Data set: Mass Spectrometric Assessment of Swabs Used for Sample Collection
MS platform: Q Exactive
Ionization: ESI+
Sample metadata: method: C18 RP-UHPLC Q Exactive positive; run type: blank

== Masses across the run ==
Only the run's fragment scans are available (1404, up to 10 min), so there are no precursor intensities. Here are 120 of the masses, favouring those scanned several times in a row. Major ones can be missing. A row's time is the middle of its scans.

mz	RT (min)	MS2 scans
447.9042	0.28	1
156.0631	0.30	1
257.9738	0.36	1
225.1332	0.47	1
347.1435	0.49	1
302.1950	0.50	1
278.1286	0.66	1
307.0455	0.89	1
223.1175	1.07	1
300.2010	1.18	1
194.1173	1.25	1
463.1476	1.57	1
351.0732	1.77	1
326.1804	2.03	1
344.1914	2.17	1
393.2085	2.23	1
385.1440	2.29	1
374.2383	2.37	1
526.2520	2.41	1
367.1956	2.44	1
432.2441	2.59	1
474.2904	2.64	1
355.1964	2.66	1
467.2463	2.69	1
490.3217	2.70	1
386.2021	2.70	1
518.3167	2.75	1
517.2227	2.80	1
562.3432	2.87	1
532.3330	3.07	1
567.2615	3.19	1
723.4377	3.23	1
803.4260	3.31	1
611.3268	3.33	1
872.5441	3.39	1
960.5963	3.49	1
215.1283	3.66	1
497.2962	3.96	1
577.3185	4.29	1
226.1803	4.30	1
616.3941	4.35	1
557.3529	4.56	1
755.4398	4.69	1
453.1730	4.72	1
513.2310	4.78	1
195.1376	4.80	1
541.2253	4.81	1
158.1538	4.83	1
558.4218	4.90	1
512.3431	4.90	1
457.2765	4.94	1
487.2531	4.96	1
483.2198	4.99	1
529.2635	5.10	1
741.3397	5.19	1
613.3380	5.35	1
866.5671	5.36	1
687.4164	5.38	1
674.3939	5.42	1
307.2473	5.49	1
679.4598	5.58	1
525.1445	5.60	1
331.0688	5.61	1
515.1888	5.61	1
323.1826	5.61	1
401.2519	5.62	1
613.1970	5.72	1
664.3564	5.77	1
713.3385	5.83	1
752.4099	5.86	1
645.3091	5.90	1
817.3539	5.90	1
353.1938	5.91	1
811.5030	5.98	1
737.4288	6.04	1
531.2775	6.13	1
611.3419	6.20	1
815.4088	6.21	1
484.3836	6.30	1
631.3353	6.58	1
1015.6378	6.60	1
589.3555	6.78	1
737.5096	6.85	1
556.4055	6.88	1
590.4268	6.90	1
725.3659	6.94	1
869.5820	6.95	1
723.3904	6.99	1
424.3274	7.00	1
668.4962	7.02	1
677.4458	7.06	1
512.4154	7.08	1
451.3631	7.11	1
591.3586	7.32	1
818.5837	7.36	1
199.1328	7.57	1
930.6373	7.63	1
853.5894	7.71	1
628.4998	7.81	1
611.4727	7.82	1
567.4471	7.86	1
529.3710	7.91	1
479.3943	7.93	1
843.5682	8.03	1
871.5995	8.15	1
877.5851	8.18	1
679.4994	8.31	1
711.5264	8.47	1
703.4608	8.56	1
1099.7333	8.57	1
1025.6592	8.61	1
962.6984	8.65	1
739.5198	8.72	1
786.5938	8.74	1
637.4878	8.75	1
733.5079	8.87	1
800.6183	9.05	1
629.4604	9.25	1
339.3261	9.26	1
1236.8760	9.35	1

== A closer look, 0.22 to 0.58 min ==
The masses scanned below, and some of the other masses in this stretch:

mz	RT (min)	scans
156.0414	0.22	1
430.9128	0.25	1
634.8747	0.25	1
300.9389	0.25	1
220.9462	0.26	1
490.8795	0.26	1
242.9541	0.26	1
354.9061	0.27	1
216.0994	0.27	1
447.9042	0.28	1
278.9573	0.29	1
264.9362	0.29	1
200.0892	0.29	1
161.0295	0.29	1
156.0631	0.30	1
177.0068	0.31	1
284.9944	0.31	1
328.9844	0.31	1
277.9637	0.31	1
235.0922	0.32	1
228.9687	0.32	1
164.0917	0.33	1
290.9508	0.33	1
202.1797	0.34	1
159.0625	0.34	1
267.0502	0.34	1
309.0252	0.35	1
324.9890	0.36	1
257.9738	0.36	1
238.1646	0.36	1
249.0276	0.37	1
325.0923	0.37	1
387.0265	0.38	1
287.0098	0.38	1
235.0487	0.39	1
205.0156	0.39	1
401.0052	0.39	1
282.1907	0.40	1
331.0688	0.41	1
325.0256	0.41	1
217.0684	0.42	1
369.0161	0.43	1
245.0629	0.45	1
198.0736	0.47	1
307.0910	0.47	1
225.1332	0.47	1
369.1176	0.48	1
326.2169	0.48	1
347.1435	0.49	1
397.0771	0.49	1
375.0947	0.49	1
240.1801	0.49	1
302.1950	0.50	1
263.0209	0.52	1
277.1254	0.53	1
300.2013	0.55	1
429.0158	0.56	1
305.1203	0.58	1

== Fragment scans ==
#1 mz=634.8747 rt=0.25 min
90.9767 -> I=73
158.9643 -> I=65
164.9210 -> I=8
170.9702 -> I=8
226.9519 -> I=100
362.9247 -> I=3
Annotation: Reads as salt cluster ion.

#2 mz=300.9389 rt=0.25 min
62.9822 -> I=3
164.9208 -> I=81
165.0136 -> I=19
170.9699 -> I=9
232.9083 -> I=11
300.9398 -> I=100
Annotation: Reads as inorganic or metal-containing ion.

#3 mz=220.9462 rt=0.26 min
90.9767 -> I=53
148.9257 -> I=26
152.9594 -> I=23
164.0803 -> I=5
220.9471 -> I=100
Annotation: Reads as inorganic or metal-containing ion.

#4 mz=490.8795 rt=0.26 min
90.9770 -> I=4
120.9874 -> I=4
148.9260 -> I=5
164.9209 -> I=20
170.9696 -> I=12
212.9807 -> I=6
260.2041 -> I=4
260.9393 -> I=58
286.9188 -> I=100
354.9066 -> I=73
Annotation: Reads as inorganic or metal-containing ion.

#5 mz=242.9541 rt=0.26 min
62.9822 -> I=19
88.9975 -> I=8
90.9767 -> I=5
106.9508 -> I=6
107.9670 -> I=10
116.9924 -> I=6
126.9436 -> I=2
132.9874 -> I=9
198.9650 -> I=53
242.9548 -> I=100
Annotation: Reads as inorganic or metal-containing ion.

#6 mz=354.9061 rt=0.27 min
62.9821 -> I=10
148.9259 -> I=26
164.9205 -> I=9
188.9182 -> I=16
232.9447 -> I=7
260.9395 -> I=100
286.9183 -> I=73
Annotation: Reads as inorganic or metal-containing ion.

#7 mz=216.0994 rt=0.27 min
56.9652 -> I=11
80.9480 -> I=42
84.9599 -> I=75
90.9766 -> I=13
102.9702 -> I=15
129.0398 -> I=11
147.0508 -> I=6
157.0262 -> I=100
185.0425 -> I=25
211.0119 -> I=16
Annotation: Ion formula probably C11H15NNaO2+. This scan alone may not settle the call.

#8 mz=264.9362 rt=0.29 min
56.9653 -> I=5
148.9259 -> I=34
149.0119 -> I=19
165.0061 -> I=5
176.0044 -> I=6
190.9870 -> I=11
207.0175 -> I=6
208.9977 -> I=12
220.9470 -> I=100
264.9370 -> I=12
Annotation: Reads as inorganic or metal-containing ion.

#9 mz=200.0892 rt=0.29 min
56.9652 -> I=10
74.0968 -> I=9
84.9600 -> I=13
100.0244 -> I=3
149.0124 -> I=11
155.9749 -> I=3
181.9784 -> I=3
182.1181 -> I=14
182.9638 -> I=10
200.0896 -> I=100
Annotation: Composition C7H15NNaO4+; not identified further. This ion alone may not settle the call.

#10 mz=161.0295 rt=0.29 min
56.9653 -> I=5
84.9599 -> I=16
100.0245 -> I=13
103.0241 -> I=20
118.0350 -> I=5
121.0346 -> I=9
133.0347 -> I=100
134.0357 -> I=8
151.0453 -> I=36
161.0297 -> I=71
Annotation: Probably not a sample metabolite as such: magnesium adduct ion, MgC4H9O5+. This scan alone may not settle the call.

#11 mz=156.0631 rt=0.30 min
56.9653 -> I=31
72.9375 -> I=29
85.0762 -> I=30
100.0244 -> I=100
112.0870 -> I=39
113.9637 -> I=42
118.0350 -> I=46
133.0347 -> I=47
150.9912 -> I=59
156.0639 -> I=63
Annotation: Not annotated.

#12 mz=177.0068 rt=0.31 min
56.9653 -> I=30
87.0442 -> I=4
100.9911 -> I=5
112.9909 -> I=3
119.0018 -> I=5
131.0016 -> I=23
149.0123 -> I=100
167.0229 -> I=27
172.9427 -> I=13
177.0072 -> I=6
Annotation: Probably not a sample metabolite as such: calcium adduct ion, CaC4H9O5+.

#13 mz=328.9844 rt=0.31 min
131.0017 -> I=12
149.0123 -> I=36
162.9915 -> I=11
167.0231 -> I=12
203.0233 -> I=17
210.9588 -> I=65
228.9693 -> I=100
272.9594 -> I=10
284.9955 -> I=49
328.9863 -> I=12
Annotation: Reads as metal adduct ion.

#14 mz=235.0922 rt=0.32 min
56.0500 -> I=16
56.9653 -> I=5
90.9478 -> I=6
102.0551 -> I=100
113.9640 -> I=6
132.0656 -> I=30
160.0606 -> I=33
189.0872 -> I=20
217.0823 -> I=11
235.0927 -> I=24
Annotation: Likely Ethylenediaminetriacetic acid, O=C(O)CNCCN(CC(=O)O)CC(=O)O (C8H14N2O6, [M+H]+).
Possible structures for C8H14N2O6 [M+H]+ (probability): Ethylenediaminetriacetic acid, O=C(O)CNCCN(CC(=O)O)CC(=O)O (0.70) | not listed (0.30)
Peak formulas, by exact mass: 235.0927 = C8H15N2O6+ precursor | 217.0823 = C8H13N2O5+ | 189.0872 = C7H13N2O4+ | 160.0606 = C6H10NO4+ (piece *CCN(CC(=O)O)CC(=O)O) | 132.0656 = C5H10NO3+ | 102.0551 = C4H8NO2+ (piece *CCNCC(=O)O) | 56.0500 = C3H6N+

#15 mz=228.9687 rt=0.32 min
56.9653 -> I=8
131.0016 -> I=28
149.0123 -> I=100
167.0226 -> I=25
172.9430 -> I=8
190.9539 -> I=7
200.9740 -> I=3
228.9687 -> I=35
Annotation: Reads as metal adduct ion.

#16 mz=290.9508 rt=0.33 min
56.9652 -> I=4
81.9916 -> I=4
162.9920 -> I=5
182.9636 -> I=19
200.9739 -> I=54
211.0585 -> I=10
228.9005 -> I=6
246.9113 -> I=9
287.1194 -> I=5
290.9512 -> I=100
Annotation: Reads as inorganic or metal-containing ion.

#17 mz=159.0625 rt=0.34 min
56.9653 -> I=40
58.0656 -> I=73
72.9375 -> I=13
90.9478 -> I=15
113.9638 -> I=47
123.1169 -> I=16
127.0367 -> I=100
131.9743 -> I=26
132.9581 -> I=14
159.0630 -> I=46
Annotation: Losses from the precursor: CH4O to 127.0367.

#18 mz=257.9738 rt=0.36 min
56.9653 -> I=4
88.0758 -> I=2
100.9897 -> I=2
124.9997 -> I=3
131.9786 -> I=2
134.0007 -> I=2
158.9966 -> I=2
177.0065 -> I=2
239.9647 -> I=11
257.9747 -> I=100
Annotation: Probably not a sample metabolite as such: calcium adduct ion, CaC7H8NO5S+.

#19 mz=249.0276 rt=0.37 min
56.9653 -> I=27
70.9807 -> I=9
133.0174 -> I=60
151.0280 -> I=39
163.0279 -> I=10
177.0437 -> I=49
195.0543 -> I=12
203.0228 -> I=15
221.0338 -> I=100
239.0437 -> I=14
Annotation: Probably not a sample metabolite as such: calcium adduct ion, CaC7H13O7+.

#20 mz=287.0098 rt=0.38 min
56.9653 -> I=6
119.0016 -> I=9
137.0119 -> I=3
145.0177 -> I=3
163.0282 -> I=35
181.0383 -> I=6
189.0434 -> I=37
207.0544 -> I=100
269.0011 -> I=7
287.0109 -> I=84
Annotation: Reads as metal adduct ion.

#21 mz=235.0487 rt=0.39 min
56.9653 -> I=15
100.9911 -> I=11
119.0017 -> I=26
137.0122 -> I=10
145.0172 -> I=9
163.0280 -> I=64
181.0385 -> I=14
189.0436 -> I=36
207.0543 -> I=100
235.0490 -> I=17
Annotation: Reads as metal adduct ion.

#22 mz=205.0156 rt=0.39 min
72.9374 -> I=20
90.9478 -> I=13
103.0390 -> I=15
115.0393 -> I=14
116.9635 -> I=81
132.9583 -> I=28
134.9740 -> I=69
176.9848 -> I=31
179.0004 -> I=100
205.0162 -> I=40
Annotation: Probably not a sample metabolite as such: iron adduct ion, FeC6H13O4+.

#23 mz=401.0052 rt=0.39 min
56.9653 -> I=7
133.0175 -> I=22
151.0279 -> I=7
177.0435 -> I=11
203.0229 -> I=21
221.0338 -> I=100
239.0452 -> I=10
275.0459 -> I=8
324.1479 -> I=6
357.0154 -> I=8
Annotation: Reads as metal adduct ion.

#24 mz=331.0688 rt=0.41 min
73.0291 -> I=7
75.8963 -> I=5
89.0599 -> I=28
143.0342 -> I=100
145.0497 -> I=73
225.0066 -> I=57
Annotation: Likely formula C10H18O10S ([M+H]+, ion C10H19O10S+).
Possible structures for C10H18O10S [M+H]+ (probability): O=C(CC(C(=O)O)S(=O)(=O)O)OCCOCCOCCO (0.26) | O=C(O)CC(C(=O)OCCOCCOCCO)S(=O)(=O)O (in silico) (0.13) | not listed (0.61)
Peak formulas, by exact mass: 225.0066 = C6H9O7S+ | 145.0497 = C6H9O4+ | 143.0342 = C6H7O4+ | 89.0599 = C4H9O2+ | 73.0291 = C3H5O2+

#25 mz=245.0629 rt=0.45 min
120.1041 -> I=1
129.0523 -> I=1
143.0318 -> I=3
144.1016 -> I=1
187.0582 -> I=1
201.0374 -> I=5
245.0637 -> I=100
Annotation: Ion formula probably C8H14NaO7+.
Peak formulas, by exact mass: 245.0637 = C8H14NaO7+ precursor | 201.0374 = C6H10NaO6+ | 187.0582 = C6H12NaO5+ | 143.0318 = C4H8NaO4+ | 129.0523 = C4H10NaO3+

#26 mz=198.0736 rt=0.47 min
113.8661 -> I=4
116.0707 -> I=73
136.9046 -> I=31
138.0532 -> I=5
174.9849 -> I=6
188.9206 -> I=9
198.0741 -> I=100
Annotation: Likely formula C7H13NO4 ([M+Na]+, ion C7H13NNaO4+). This ion alone may not settle the call.
Peak formulas, by exact mass: 198.0741 = C7H13NNaO4+ precursor | 138.0532 = C5H9NNaO2+ | 116.0707 = C5H10NO2+

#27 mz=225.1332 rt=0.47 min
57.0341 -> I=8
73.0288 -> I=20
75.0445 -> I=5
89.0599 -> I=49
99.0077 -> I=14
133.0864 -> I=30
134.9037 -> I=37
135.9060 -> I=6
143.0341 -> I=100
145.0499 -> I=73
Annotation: Ion formula probably C9H21O6+. This spectrum alone may not be enough to confirm it.
Possible structures for C9H20O6 [M+H]+ (probability): 3-[2-[2-(2-hydroxyethoxy)ethoxy]ethoxy]propane-1,2-diol, OCCOCCOCCOCC(O)CO (0.16) | OCCOCCOCC(O)COCCO (0.06) | 2-[2,3-bis(2-hydroxyethoxy)propoxy]ethanol, OCCOCC(COCCO)OCCO (0.03) | not listed (0.75)
Peak formulas, by exact mass: 145.0499 = C6H9O4+ | 99.0077 = C4H3O3+ | 89.0599 = C4H9O2+ | 75.0445 = C3H7O2+ | 73.0288 = C3H5O2+ | 57.0341 = C3H5O+

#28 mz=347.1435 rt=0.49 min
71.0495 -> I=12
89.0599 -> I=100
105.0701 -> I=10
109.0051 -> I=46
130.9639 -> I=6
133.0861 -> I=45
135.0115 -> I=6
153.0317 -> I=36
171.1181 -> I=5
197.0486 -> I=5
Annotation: Low-mass fragments fit 105.0701 C8H9+, 89.0599 C4H9O2+, 71.0495 C4H7O+. Possible markers: 89.0599 (polyethylene glycol unit).

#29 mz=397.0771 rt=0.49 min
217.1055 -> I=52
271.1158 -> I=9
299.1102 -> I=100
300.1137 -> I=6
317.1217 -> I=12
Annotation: Ion formula probably C12H22NaO11S+.
Possible structures for C12H22O11S [M+Na]+ (probability): O=C(O)CC(C(=O)OCCOCCOCCOCCO)S(=O)(=O)O (in silico) (0.10) | not listed (0.90)
Peak formulas, by exact mass: 317.1217 = C12H22NaO8+ | 299.1102 = C12H20NaO7+ | 271.1158 = C11H20NaO6+ | 217.1055 = C8H18NaO5+

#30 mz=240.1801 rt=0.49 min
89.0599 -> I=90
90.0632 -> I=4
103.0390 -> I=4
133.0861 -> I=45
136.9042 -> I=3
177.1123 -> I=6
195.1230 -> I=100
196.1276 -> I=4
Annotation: Likely 3,6,9,12-Tetraoxatetradecan-1-ol, CCOCCOCCOCCOCCO (C10H22O5, [M+NH4]+).
Possible structures for C10H22O5 [M+NH4]+ (probability): 3,6,9,12-Tetraoxatetradecan-1-ol, CCOCCOCCOCCOCCO (0.73) | not listed (0.27)
Peak formulas, by exact mass: 195.1230 = C8H19O5+ | 89.0599 = C4H9O2+

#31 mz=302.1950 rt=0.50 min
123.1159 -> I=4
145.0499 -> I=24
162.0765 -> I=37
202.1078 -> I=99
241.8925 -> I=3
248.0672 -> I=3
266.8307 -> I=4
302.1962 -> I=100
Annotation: Likely CC1(C)CC(O)CC(C)(C)N1CCOC(=O)CCC(=O)O (C15H27NO5, [M+H]+).
Possible structures for C15H27NO5 [M+H]+ (probability): CC1(C)CC(O)CC(C)(C)N1CCOC(=O)CCC(=O)O (0.73) | not listed (0.27)
Peak formulas, by exact mass: 302.1962 = C15H28NO5+ precursor | 202.1078 = C9H16NO4+ | 162.0765 = C6H12NO4+ | 145.0499 = C6H9O4+ (piece *CCOC(=O)CCC(=O)O)

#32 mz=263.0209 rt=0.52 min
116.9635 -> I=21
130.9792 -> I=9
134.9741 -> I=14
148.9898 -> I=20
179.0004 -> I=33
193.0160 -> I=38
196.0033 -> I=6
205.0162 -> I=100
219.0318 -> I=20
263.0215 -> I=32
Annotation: Probably not a sample metabolite as such: iron adduct ion, FeC8H15O6+.

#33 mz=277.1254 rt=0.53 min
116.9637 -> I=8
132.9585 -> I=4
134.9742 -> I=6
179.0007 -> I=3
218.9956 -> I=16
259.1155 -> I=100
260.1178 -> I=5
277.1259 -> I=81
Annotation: Likely formula C10H22O7 ([M+Na]+, ion C10H22NaO7+). This scan alone may not settle the call.
Peak formulas, by exact mass: 277.1259 = C10H22NaO7+ precursor | 259.1155 = C10H20NaO6+

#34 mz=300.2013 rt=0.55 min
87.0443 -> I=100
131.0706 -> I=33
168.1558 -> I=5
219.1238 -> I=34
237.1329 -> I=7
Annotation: [M+NH4]+ of C12H26O7; a weak lead is Hexaethylene glycol, OCCOCCOCCOCCOCCOCCO or something close to it.
Possible structures for C12H26O7 [M+NH4]+ (probability): Hexaethylene glycol, OCCOCCOCCOCCOCCOCCO (0.30) | not listed (0.70)
Peak formulas, by exact mass: 237.1329 = C10H21O6+ | 219.1238 = C10H19O5+ | 131.0706 = C6H11O3+ | 87.0443 = C4H7O2+

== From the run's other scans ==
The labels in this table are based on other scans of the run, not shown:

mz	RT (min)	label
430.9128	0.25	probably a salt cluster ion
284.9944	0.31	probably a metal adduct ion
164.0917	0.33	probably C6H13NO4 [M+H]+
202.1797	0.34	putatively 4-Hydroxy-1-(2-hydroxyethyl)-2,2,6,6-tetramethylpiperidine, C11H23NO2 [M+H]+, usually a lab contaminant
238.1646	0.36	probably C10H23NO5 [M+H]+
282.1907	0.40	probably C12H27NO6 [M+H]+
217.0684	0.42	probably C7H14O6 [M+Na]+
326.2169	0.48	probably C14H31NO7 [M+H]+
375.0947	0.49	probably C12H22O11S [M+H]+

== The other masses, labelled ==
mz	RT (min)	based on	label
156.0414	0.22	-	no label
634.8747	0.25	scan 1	probably a salt cluster ion
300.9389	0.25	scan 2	probably an inorganic or metal-containing ion
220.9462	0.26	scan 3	probably an inorganic or metal-containing ion
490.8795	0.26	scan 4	probably an inorganic or metal-containing ion
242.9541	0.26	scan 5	probably an inorganic or metal-containing ion
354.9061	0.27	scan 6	probably an inorganic or metal-containing ion
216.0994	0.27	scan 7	tentatively C11H15NNaO2+
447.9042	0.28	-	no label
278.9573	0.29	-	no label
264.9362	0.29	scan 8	probably an inorganic or metal-containing ion
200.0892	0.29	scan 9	probably C7H15NNaO4+
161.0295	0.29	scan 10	probably a magnesium adduct ion
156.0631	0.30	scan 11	no label
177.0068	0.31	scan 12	probably a calcium adduct ion
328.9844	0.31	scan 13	probably a metal adduct ion
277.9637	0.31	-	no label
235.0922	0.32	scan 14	likely Ethylenediaminetriacetic acid, C8H14N2O6 [M+H]+
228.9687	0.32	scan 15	probably a metal adduct ion
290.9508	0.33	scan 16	probably an inorganic or metal-containing ion
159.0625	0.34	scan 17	no label
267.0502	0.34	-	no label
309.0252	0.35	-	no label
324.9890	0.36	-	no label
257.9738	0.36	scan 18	probably a calcium adduct ion
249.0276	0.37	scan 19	probably a calcium adduct ion
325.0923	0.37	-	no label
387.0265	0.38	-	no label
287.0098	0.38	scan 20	probably a metal adduct ion
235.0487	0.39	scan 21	probably a metal adduct ion
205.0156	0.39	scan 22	probably an iron adduct ion
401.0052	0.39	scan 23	probably a metal adduct ion
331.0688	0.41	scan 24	probably C10H18O10S [M+H]+
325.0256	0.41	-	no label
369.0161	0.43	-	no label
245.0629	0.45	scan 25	tentatively C8H14NaO7+
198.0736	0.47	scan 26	probably C7H13NO4 [M+Na]+
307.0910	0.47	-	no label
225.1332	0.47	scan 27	tentatively C9H21O6+
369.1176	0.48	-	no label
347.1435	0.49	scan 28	no label
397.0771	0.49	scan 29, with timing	probably [M+Na]+ of the molecule that gives 375.0947 (C12H22O11S)
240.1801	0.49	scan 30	likely 3,6,9,12-Tetraoxatetradecan-1-ol, C10H22O5 [M+NH4]+, usually a lab contaminant
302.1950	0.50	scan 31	likely CC1(C)CC(O)CC(C)(C)N1CCOC(=O)CCC(=O)O, C15H27NO5 [M+H]+, usually a lab contaminant
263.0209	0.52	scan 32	probably an iron adduct ion
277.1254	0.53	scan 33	probably C10H22O7 [M+Na]+
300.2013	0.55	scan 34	tentatively Hexaethylene glycol or an isomer, C12H26O7 [M+NH4]+, usually a lab contaminant
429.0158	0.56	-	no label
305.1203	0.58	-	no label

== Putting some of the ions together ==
- At 0.49 min, 2 masses probably come from one molecule, C12H22O11S: 375.0947 [M+H]+ and 397.0771 [M+Na]+.